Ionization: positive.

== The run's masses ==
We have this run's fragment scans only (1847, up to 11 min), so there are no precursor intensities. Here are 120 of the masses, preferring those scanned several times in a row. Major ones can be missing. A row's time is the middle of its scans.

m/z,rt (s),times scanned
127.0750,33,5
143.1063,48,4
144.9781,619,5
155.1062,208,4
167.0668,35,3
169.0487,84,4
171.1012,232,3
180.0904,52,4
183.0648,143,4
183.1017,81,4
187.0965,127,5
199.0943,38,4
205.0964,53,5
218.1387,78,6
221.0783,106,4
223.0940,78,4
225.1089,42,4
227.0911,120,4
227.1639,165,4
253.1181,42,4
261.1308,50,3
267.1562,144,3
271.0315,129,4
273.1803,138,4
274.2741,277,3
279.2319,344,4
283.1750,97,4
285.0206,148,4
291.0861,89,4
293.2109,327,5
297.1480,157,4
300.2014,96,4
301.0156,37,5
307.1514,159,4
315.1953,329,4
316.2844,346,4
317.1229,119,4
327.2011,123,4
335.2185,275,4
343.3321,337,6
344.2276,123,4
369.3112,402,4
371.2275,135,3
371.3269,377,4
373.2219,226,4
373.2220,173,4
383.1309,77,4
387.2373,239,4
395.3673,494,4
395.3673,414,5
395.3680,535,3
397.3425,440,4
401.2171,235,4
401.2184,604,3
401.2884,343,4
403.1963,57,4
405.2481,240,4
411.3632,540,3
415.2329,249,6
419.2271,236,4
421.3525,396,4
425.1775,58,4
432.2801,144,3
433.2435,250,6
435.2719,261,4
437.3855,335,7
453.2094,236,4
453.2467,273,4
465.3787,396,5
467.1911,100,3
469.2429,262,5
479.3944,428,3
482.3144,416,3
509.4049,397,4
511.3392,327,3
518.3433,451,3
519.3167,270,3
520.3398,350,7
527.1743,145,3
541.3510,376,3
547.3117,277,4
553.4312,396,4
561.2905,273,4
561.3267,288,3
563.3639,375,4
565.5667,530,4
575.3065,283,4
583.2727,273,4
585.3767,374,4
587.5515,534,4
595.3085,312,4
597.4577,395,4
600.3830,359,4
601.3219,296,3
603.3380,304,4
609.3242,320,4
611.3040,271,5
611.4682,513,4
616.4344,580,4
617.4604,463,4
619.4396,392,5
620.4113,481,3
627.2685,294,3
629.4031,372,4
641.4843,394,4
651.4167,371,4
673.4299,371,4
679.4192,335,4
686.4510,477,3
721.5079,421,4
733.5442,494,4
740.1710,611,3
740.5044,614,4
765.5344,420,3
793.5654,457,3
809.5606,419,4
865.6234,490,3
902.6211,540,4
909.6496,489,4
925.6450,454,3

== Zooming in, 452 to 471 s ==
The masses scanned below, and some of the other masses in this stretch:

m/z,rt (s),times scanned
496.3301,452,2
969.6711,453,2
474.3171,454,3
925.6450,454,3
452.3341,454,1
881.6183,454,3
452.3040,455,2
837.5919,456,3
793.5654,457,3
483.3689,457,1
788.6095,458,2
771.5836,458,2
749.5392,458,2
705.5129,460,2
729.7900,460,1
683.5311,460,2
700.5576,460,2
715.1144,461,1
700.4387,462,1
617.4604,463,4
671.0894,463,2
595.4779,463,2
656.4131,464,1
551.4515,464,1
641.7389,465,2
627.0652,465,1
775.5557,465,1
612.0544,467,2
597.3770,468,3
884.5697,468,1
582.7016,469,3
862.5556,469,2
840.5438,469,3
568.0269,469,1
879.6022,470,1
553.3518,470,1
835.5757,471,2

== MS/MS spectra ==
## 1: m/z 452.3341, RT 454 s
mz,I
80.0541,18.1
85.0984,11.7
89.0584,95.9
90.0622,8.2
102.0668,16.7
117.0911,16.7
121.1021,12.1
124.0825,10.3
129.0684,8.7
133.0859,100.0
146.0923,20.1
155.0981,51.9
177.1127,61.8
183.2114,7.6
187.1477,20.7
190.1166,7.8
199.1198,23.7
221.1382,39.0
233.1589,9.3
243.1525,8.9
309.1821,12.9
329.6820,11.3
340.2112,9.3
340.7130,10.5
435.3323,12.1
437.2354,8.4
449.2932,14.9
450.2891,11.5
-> Ion formula probably C24H47NNaO5+. This ion alone may not settle the call.
Peak assignments: m/z 187.1477 C14H19+; m/z 117.0911 C6H13O2+

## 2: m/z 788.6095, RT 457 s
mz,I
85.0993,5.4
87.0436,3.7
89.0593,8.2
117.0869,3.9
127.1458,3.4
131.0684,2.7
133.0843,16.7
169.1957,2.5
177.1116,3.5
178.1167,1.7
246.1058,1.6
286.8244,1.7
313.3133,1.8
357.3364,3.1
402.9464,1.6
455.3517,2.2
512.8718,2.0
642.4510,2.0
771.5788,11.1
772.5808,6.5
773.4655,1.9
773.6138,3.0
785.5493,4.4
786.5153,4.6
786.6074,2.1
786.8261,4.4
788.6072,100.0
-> Ion C40H86NO13+, likely [M+NH4]+ of C40H82O13; structure open.

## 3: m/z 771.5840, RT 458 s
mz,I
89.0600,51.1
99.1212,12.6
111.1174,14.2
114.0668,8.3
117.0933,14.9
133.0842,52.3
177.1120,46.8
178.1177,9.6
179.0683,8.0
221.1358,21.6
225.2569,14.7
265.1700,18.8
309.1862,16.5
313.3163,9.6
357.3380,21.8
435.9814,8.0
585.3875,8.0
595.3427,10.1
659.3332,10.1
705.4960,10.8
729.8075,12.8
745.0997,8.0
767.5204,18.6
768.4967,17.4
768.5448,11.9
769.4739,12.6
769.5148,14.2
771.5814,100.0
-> Appears at about the same time as scan 2, and the two masses fit one molecule, C40H82O13, as [M+NH4]+ there and [M+H]+ here. So this ion is probably C40H83O13+.

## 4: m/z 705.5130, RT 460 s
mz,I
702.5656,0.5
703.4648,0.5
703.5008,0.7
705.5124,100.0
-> Ion formula probably C36H74NaO11+. This ion alone may not settle the call.

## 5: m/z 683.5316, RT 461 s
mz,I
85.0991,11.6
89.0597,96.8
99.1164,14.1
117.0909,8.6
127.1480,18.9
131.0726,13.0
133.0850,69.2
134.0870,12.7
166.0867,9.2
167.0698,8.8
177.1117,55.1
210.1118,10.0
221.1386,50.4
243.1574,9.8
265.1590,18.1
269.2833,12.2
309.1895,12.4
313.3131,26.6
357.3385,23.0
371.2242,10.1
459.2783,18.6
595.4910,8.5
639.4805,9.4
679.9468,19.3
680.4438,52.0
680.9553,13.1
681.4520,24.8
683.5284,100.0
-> Ion formula probably C36H75O11+. A better scan would help confirm this.
Peak assignments: m/z 459.2783 C20H43O11+; m/z 309.1895 C14H29O7+; m/z 269.2833 C18H37O+; m/z 265.1590 C19H21O+; m/z 221.1386 C10H21O5+; m/z 167.0698 C9H11O3+; m/z 133.0850 C6H13O3+; m/z 127.1480 C9H19+; m/z 117.0909 C6H13O2+; m/z 99.1164 C7H15+; m/z 89.0597 C4H9O2+
Candidates for C36H74O11 [M+H]+, with the chance of each: CCCCCCCCCCCCCCCCOCCOCCOCCOCCOCCOCCOCCOCCOCCOCCO (24%); other (76%)

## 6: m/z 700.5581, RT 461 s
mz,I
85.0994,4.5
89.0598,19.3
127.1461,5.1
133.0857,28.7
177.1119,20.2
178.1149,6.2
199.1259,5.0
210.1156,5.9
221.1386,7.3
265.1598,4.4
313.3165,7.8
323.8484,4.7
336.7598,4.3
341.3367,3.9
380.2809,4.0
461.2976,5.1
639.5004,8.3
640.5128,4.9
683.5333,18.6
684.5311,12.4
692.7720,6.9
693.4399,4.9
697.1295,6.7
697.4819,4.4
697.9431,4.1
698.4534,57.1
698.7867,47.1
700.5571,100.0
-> Ion formula probably C36H78NO11+.

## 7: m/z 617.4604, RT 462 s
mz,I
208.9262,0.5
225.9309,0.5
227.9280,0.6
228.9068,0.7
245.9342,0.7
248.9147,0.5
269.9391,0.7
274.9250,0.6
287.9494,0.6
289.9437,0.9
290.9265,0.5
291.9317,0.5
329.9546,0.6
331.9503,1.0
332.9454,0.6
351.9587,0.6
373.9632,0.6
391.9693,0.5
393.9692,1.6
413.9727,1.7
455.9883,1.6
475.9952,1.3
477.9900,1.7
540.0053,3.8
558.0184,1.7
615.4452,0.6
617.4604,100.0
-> The ion is C32H66NaO9+. This ion alone may not settle the call.

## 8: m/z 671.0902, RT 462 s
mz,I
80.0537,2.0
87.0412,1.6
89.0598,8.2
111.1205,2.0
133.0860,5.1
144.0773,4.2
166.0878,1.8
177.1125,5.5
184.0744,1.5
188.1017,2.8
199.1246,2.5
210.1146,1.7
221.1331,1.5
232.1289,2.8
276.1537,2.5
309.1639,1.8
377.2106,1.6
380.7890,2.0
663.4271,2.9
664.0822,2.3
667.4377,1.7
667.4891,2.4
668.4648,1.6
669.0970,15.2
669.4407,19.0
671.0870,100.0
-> Small ions: 133.0860 C6H13O3+, 89.0598 C4H9O2+. Often a marker: 133.0860 (polyethylene glycol unit), 89.0598 (polyethylene glycol unit); isomers are possible.

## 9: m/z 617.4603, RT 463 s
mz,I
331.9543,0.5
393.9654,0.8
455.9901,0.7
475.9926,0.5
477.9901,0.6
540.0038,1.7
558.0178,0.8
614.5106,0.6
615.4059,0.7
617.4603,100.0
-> Ion formula probably C32H66NaO9+. This ion alone may not settle the call.

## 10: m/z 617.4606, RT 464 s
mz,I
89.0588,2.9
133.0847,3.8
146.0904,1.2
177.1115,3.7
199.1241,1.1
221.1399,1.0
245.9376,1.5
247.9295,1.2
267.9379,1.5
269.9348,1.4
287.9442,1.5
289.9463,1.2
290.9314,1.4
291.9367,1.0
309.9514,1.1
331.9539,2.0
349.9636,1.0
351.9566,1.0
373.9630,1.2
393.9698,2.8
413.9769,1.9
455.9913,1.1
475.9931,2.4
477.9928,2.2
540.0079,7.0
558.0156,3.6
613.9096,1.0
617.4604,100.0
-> The ion is C32H66NaO9+. This ion alone may not settle the call.

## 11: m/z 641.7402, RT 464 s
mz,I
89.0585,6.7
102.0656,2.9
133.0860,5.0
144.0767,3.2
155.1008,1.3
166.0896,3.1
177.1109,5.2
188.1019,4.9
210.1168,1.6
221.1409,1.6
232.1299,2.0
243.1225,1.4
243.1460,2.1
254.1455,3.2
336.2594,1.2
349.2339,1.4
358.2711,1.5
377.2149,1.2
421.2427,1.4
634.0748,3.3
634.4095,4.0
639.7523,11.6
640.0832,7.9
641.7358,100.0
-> Small ions: 144.0767 C5H10N3O2+, 133.0860 C6H13O3+, 102.0656 C3H8N3O+. Often a marker: 133.0860 (polyethylene glycol unit); isomers are possible.

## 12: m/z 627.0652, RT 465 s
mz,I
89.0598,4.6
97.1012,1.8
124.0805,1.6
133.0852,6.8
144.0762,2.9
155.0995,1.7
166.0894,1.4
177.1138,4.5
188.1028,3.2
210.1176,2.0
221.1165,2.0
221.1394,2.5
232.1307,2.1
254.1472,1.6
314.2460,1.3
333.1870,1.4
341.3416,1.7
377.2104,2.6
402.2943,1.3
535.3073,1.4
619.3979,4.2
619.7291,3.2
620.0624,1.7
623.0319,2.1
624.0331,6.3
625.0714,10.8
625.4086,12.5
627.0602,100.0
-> Small ions: 144.0762 C5H10N3O2+, 97.1012 C7H13+, 89.0598 C4H9O2+. Often a marker: 89.0598 (polyethylene glycol unit); isomers are possible.

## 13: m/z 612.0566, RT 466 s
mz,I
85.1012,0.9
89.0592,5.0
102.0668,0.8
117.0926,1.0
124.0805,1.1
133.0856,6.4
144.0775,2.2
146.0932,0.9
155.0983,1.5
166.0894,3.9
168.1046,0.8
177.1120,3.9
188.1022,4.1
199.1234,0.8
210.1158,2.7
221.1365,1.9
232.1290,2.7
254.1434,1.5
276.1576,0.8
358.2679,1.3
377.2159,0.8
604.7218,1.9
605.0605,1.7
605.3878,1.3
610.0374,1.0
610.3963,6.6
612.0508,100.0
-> Small ions: 133.0856 C6H13O3+, 89.0592 C4H9O2+, 85.1012 C6H13+. Often a marker: 133.0856 (polyethylene glycol unit), 89.0592 (polyethylene glycol unit); isomers are possible.

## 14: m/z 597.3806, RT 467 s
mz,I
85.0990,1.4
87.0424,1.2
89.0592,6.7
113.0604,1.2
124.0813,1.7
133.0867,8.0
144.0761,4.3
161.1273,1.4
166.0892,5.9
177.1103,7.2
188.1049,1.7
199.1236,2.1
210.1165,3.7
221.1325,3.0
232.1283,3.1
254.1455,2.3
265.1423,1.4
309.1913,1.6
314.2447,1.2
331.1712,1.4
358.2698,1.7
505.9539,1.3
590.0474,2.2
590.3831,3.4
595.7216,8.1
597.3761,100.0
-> Small ions: 144.0761 C5H10N3O2+, 89.0592 C4H9O2+. Often a marker: 89.0592 (polyethylene glycol unit); isomers are possible.

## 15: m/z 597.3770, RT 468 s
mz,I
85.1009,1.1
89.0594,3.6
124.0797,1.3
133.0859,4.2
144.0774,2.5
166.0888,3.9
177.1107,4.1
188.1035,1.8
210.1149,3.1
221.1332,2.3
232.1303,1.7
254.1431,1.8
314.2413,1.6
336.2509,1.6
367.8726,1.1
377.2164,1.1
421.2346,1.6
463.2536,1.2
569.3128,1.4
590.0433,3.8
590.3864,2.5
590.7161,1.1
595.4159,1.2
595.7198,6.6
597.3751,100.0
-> Small ions: 133.0859 C6H13O3+, 89.0594 C4H9O2+, 85.1009 C6H13+. Often a marker: 133.0859 (polyethylene glycol unit), 89.0594 (polyethylene glycol unit); isomers are possible.

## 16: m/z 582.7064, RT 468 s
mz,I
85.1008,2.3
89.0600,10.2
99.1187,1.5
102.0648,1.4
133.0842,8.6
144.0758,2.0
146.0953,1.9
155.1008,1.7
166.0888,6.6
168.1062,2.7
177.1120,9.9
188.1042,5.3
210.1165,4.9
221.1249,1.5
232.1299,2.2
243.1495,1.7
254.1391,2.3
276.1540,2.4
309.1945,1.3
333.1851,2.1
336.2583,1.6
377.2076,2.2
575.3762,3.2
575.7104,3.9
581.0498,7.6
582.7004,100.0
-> Small ions: 144.0758 C5H10N3O2+, 89.0600 C4H9O2+, 85.1008 C6H13+. Often a marker: 89.0600 (polyethylene glycol unit); isomers are possible.

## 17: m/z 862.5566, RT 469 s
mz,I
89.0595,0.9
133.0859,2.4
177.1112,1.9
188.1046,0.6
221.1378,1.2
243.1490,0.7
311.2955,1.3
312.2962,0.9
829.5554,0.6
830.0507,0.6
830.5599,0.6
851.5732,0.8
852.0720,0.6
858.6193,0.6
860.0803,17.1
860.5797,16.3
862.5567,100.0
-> Small ions: 133.0859 C6H13O3+, 89.0595 C4H9O2+.

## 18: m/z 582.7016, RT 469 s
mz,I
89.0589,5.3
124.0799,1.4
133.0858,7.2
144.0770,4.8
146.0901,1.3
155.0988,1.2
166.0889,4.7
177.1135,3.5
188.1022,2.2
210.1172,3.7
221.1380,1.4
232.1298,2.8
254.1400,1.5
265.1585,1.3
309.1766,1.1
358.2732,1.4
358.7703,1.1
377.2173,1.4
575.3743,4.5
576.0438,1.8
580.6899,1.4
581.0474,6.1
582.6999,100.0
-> Small ions: 133.0858 C6H13O3+, 89.0589 C4H9O2+. Often a marker: 133.0858 (polyethylene glycol unit), 89.0589 (polyethylene glycol unit); isomers are possible.

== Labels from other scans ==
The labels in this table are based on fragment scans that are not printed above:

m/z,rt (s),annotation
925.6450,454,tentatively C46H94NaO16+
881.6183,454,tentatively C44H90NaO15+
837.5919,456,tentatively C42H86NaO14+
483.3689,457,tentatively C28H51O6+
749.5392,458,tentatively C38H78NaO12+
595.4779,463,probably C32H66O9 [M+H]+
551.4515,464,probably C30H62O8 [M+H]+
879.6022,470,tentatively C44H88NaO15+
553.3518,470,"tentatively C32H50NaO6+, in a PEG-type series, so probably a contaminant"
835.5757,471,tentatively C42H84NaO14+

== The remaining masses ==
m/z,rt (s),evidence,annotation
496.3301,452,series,"likely an ethoxylated polymer, in a series with steps of C2H4O"
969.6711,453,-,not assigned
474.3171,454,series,"likely an ethoxylated polymer, in a series with steps of C2H4O"
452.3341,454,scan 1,tentatively C24H47NNaO5+
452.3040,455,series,"likely an ethoxylated polymer, in a series with steps of C2H4O"
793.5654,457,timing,probably [M+Na]+ of the molecule that gives 788.6095 (C40H82O13)
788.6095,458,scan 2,probably C40H82O13 [M+NH4]+
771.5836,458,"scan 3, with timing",probably [M+H]+ of the molecule that gives 788.6095 (C40H82O13)
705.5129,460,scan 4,tentatively C36H74NaO11+
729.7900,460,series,"likely an ethoxylated polymer, in a series with steps of C2H4O"
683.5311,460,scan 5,tentatively C36H75O11+
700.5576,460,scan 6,tentatively C36H78NO11+
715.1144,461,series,"likely an ethoxylated polymer, in a series with steps of C2H4O"
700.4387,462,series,"likely an ethoxylated polymer, in a series with steps of C2H4O"
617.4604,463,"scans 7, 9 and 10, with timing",probably [M+Na]+ of the molecule that gives 595.4779 (C32H66O9)
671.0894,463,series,"likely an ethoxylated polymer, in a series with steps of C2H4O"
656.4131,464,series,"likely an ethoxylated polymer, in a series with steps of C2H4O"
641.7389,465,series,"likely an ethoxylated polymer, in a series with steps of C2H4O"
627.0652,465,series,"likely an ethoxylated polymer, in a series with steps of C2H4O"
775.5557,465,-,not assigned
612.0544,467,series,"likely an ethoxylated polymer, in a series with steps of C2H4O"
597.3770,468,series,"likely an ethoxylated polymer, in a series with steps of C2H4O"
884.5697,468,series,"likely an ethoxylated polymer, in a series with steps of C2H4O"
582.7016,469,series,"likely an ethoxylated polymer, in a series with steps of C2H4O"
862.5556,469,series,"likely an ethoxylated polymer, in a series with steps of C2H4O"
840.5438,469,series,"likely an ethoxylated polymer, in a series with steps of C2H4O"
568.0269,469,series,"likely an ethoxylated polymer, in a series with steps of C2H4O"

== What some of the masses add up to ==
- At 458 s, 3 masses probably come from one molecule, C40H82O13: 788.6095 [M+NH4]+, 771.5836 [M+H]+ and 793.5654 [M+Na]+.
- At 463 s, 2 masses probably come from one molecule, C32H66O9: 595.4779 [M+H]+ and 617.4604 [M+Na]+.